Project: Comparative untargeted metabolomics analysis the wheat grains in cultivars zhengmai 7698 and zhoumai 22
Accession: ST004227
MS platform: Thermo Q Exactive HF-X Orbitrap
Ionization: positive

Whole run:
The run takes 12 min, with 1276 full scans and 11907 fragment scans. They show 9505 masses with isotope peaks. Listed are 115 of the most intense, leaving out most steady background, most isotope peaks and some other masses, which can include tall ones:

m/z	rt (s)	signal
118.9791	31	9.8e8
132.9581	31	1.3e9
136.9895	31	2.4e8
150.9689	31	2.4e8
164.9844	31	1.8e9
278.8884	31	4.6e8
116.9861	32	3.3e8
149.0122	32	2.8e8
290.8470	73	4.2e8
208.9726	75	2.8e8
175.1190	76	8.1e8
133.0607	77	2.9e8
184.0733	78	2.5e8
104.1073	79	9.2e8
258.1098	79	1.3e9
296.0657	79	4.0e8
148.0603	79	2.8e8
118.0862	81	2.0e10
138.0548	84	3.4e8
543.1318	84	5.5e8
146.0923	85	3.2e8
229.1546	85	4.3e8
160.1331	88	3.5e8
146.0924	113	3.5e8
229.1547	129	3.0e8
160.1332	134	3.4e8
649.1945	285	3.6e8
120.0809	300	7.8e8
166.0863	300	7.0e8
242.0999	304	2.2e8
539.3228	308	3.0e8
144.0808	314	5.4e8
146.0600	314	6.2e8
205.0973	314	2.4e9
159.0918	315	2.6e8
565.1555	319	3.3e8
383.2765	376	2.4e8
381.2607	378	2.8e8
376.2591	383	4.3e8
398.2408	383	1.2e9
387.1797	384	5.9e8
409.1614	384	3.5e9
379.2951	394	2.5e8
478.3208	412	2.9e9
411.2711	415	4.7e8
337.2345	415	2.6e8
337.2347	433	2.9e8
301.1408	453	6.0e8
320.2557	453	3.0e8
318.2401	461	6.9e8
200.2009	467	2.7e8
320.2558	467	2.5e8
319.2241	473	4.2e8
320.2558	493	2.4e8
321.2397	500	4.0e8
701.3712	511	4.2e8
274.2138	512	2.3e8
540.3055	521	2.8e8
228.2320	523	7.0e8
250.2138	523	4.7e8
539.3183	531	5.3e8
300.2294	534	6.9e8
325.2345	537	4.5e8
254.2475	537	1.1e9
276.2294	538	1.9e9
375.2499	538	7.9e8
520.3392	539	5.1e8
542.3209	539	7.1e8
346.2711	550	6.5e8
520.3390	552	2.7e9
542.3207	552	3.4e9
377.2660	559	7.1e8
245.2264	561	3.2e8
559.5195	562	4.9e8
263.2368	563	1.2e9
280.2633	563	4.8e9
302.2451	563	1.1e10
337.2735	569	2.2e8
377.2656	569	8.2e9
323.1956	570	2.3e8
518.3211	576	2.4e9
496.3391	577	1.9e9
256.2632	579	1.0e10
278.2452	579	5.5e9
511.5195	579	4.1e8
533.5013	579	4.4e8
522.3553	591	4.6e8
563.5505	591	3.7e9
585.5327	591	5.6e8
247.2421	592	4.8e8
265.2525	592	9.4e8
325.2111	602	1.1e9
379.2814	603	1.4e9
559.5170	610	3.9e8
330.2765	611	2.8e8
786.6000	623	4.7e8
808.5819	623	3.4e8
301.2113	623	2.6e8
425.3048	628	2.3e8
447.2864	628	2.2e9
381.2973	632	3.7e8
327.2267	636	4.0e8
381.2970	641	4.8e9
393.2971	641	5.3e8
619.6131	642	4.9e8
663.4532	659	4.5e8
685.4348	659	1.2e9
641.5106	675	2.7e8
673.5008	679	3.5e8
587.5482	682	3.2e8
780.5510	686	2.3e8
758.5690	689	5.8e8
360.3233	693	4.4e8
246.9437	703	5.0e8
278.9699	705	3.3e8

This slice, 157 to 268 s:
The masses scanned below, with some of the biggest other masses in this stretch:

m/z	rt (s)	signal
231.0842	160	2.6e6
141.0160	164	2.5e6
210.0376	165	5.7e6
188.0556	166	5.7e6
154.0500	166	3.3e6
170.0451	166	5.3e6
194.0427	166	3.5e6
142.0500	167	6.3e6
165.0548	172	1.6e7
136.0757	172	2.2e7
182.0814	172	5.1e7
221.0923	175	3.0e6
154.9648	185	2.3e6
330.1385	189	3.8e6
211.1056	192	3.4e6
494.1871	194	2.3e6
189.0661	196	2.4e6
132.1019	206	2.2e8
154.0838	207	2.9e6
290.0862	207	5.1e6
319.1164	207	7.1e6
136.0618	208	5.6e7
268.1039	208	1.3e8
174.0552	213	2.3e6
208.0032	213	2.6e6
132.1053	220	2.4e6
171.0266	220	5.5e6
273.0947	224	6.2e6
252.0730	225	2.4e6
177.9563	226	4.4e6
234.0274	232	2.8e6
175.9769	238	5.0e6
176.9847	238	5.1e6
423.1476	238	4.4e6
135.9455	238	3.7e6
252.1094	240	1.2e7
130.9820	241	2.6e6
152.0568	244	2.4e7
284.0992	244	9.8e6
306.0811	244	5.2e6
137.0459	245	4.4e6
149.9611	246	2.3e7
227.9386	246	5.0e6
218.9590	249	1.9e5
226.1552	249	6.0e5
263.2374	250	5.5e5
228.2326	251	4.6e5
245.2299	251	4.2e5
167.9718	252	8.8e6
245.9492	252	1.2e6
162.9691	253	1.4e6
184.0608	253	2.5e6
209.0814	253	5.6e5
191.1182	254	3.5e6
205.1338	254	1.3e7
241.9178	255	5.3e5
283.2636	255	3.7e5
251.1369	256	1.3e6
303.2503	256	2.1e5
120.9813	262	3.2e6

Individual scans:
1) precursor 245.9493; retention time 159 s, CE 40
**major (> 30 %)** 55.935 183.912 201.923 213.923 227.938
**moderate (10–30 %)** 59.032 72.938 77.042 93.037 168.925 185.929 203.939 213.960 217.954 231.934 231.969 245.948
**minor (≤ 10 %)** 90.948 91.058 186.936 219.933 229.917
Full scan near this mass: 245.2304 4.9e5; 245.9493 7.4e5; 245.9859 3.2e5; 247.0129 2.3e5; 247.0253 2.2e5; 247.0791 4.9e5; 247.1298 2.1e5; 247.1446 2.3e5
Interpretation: Reads as inorganic or metal-containing ion. Confidence 0.80. The spectrum may be mixed.

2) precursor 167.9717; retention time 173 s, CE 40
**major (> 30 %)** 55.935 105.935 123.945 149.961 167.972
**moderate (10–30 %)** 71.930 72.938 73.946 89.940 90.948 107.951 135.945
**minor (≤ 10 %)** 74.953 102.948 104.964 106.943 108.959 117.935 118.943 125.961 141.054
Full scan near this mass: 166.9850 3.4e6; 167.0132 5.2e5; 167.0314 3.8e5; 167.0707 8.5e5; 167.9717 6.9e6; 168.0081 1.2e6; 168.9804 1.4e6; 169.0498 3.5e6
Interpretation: Reads as inorganic or metal-containing ion. Confidence 0.80.

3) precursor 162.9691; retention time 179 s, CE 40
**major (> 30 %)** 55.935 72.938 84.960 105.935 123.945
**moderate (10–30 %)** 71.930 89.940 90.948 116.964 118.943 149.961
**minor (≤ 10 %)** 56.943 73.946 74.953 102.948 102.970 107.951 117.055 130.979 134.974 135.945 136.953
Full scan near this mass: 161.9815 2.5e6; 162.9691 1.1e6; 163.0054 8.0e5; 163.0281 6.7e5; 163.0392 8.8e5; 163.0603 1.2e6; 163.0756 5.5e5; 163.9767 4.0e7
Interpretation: Reads as inorganic or metal-containing ion. Confidence 0.80. The spectrum may be mixed.

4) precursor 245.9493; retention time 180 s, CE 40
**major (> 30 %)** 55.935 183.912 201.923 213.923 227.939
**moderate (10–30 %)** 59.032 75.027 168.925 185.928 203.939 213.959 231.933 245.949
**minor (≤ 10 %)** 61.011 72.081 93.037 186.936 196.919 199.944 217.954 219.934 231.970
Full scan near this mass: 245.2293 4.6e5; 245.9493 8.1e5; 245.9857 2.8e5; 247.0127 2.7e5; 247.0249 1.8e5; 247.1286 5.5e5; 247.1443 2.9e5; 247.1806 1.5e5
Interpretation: Reads as inorganic or metal-containing ion. Confidence 0.80. The spectrum may be mixed.

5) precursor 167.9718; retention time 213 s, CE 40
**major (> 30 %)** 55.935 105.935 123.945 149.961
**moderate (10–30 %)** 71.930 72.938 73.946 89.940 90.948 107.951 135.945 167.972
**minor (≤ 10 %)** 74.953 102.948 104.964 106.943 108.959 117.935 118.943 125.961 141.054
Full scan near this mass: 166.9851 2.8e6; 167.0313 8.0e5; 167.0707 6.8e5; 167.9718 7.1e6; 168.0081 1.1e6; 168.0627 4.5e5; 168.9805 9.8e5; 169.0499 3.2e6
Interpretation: Reads as inorganic or metal-containing ion. Confidence 0.80.

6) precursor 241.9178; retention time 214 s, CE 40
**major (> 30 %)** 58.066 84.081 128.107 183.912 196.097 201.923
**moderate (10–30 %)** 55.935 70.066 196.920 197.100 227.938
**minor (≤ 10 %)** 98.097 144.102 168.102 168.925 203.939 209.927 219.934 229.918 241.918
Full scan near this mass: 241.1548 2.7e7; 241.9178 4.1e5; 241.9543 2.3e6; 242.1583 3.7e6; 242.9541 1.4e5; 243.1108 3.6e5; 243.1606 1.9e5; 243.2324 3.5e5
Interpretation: Likely iron adduct ion: FeC3H6O7S+. Confidence 0.87. The spectrum may be mixed.

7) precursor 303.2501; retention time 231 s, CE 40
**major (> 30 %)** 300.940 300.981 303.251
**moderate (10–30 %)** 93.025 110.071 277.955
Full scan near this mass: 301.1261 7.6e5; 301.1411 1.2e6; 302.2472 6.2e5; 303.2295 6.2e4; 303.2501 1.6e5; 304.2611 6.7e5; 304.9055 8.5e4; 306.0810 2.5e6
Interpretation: Best ion formula, uncertain: C20H32NO+. The selected precursor is its M+1 isotope peak.

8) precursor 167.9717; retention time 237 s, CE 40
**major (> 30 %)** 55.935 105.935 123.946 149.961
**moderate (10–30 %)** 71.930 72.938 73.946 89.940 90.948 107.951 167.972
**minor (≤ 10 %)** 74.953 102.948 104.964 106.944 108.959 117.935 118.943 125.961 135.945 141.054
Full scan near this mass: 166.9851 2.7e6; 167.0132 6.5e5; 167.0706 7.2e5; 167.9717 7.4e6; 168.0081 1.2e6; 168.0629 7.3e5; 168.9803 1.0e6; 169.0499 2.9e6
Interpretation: Reads as inorganic or metal-containing ion. Confidence 0.80.

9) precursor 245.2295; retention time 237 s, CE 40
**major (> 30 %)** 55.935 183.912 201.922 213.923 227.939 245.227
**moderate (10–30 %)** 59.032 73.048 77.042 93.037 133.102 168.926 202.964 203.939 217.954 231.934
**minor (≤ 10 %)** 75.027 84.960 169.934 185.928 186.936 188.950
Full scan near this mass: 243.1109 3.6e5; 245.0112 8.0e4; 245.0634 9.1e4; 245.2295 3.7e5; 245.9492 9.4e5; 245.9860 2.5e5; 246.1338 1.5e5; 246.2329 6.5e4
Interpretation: No confident match or formula. The spectrum may be mixed.

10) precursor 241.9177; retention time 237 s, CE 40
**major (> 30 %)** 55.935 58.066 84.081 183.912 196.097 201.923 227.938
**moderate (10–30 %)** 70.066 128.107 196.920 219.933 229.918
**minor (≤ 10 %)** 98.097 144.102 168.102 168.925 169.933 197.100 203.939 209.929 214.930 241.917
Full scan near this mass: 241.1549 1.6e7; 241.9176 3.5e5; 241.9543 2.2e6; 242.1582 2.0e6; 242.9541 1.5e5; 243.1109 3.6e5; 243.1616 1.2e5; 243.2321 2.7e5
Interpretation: Likely iron adduct ion: FeC3H6O7S+. Confidence 0.87. The spectrum may be mixed.

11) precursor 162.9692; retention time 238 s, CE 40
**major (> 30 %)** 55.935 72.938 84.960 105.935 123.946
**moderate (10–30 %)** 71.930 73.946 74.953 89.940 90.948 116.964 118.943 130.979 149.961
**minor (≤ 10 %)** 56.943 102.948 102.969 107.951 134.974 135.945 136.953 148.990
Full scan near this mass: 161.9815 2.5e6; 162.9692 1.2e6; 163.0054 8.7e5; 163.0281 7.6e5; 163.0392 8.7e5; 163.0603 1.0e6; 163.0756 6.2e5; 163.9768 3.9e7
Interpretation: Reads as inorganic or metal-containing ion. Confidence 0.80. The spectrum may be mixed.

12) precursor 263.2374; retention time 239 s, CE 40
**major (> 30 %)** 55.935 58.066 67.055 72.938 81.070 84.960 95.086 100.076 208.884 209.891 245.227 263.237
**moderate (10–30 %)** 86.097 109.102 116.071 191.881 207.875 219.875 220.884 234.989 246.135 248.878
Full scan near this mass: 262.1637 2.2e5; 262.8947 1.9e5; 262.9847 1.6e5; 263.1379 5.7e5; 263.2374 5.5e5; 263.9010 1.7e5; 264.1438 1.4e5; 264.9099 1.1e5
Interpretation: Mass differences fit H2O to 245.227. Low-mass fragments fit 109.102 C8H13+, 95.086 C7H11+, 81.070 C6H9+, 67.055 C5H7+, 58.066 C3H8N+. The spectrum may be mixed.

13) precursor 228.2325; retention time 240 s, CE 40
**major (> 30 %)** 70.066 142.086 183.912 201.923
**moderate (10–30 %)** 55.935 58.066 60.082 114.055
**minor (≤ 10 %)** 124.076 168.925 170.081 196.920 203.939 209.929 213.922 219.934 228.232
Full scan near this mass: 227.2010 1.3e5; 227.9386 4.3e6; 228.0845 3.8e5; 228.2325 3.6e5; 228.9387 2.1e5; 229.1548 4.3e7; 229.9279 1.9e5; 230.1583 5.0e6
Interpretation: Low-mass fragments fit 70.066 C4H8N+, 60.082 C3H10N+, 58.066 C3H8N+. Commonly read as 70.066 (proline immonium), though other structures fit. The spectrum may be mixed.

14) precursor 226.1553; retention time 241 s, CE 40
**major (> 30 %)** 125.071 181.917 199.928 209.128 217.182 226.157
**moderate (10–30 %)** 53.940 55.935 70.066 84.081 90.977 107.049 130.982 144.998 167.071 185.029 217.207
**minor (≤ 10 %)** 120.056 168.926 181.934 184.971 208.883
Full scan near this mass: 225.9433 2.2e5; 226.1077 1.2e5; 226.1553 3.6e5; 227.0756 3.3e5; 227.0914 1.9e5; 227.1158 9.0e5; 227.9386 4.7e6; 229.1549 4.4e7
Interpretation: Best ion formula, uncertain: C11H20N3O2+. The spectrum may be mixed.

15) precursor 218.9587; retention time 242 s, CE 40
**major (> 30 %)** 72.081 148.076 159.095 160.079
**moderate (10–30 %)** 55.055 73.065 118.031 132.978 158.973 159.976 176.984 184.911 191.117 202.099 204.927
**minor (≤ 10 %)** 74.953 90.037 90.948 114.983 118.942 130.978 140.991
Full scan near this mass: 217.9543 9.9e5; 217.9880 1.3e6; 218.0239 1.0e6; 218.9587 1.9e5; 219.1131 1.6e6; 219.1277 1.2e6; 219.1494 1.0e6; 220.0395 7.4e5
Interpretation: No confident match or formula. The spectrum may be mixed.

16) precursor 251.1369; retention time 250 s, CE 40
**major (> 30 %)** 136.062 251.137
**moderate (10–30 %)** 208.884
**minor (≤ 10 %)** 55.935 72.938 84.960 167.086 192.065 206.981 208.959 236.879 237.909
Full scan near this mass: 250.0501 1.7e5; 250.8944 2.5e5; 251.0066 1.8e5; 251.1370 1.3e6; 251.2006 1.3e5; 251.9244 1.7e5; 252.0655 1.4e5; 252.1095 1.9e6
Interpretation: The ion is C11H20N2NaO3+. Another ion of the same compound would help confirm this. Confidence 0.97.

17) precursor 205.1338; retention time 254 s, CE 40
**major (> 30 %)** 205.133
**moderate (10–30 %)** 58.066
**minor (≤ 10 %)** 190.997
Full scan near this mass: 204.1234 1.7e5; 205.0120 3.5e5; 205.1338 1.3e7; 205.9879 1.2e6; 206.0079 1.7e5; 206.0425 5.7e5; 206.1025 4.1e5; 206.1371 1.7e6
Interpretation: Likely formula C12H16N2O ([M+H]+, ion C12H17N2O+). Confidence 0.93.
Possible structures for C12H16N2O [M+H]+ (probability): N-Methylcytisine, CN1CC2CC(C1)c1cccc(=O)n1C2 (0.49) | none of these (0.51)
Peak formulas, by exact mass: 58.066 C3H8N+ | 205.133 C12H17N2O+ (precursor)

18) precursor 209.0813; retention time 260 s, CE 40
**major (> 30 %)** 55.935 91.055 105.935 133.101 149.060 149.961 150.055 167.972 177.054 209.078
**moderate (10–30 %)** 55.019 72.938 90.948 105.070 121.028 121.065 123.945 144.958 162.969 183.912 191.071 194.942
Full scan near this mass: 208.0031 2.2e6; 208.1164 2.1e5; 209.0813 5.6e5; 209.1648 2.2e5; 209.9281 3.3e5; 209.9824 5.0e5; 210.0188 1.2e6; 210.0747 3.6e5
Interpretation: Mass differences fit CH4O to 177.054, C2H4O2 to 149.060. Low-mass fragments fit 133.101 C10H13+, 105.070 C8H9+, 91.055 C7H7+, 55.019 C3H3O+. Commonly read as 91.055 (benzyl or tropylium), though other structures fit. The spectrum may be mixed.

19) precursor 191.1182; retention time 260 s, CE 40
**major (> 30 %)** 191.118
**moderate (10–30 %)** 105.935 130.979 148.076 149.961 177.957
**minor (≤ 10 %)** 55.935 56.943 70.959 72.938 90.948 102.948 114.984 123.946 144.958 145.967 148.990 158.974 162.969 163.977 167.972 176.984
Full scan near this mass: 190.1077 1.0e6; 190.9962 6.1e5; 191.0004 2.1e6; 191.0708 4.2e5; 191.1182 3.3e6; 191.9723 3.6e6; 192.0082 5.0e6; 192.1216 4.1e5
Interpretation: Reads as inorganic or metal-containing ion. Confidence 0.80. The spectrum may be mixed.

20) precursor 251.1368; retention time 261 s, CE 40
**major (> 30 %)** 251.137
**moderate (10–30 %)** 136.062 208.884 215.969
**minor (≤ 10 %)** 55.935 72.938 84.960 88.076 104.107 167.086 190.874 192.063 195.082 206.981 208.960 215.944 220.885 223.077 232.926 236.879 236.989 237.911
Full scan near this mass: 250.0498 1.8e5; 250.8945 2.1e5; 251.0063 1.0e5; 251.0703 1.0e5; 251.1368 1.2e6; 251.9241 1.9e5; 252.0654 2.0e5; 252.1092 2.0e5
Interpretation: The ion is C11H20N2NaO3+. Another ion of the same compound would help confirm this.

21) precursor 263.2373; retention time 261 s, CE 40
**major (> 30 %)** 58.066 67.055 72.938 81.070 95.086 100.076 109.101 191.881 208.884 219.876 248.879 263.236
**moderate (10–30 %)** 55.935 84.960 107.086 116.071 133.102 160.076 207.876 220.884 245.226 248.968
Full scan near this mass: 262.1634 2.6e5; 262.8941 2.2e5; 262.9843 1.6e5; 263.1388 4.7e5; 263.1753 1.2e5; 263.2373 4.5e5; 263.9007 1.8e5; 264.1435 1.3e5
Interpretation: Best ion formula, uncertain: C18H31O+. The call may need more than this one scan. The spectrum may be mixed.

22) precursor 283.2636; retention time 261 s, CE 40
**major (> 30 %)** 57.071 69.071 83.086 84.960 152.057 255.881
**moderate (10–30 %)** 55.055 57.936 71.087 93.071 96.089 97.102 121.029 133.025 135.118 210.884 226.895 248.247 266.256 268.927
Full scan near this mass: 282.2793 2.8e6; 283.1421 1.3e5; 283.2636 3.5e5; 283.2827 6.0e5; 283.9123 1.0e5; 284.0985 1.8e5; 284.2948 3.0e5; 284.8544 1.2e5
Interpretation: Best ion formula, uncertain: C18H35O2+. The spectrum may be mixed.

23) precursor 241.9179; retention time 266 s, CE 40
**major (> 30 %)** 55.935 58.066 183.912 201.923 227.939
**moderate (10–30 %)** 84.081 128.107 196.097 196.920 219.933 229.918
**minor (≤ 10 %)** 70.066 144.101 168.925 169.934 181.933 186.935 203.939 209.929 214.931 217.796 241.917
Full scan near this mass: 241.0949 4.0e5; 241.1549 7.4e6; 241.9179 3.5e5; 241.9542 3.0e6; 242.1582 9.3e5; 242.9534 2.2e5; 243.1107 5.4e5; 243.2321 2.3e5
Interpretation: Likely iron adduct ion: FeC3H6O7S+. Confidence 0.87. The spectrum may be mixed.

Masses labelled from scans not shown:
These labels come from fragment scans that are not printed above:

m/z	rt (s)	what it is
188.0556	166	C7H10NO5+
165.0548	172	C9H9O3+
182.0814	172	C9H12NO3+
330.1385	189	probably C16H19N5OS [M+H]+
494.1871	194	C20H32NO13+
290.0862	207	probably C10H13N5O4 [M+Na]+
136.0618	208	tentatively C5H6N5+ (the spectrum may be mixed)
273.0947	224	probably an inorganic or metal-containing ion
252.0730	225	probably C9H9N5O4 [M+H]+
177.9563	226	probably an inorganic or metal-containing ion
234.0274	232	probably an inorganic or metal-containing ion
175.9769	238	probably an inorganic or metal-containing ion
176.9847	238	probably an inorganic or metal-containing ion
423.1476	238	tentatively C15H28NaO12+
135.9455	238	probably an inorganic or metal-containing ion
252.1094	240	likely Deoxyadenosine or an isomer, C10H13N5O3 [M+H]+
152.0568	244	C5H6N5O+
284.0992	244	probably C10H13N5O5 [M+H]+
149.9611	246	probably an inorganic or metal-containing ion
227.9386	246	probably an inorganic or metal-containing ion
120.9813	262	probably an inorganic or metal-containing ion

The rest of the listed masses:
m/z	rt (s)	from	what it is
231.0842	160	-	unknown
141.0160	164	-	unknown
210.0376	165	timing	probably [M+Na]+ of the molecule that gives 188.0556 (C7H9NO5)
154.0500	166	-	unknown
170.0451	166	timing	probably [M+H-H2O]+ of the molecule that gives 188.0556 (C7H9NO5)
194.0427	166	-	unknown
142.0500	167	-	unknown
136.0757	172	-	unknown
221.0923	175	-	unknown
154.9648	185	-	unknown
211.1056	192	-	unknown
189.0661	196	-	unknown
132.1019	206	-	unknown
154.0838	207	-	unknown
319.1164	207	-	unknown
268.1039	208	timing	probably [M+H]+ of the molecule that gives 290.0862 (C10H13N5O4)
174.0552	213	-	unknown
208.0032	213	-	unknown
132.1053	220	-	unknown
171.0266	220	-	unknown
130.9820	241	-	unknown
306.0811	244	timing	probably [M+Na]+ of the molecule that gives 284.0992 (C10H13N5O5)
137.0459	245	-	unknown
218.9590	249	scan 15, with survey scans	probably an isotope peak of 217.9544
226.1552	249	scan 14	tentatively C11H20N3O2+ (the spectrum may be mixed)
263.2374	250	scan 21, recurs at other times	tentatively C18H31O+ (the spectrum may be mixed) (perhaps background, or a peak's tail)
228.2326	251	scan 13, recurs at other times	unknown (perhaps background, or a peak's tail)
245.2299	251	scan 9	unknown
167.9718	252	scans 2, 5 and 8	probably an inorganic or metal-containing ion
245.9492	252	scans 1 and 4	probably an inorganic or metal-containing ion
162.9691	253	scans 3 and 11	probably an inorganic or metal-containing ion
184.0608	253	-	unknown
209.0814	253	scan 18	unknown
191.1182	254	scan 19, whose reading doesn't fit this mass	unknown
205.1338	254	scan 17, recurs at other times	probably C12H16N2O [M+H]+ (perhaps background, or a peak's tail)
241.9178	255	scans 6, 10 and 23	probably an iron adduct ion
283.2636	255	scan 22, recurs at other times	tentatively C18H35O2+ (the spectrum may be mixed) (perhaps background, or a peak's tail)
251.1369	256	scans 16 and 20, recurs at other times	probably C11H20N2NaO3+ (perhaps background, or a peak's tail)
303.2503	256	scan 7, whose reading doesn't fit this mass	unknown

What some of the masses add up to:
- At 166 s, 3 masses probably come from one molecule, C7H9NO5: 188.0556 [M+H]+, 210.0376 [M+Na]+ and 170.0451 [M+H-H2O]+.
- At 207 s, 2 masses probably come from one molecule, C10H13N5O4: 290.0862 [M+Na]+ and 268.1039 [M+H]+.
- At 244 s, 2 masses probably come from one molecule, C10H13N5O5: 284.0992 [M+H]+ and 306.0811 [M+Na]+.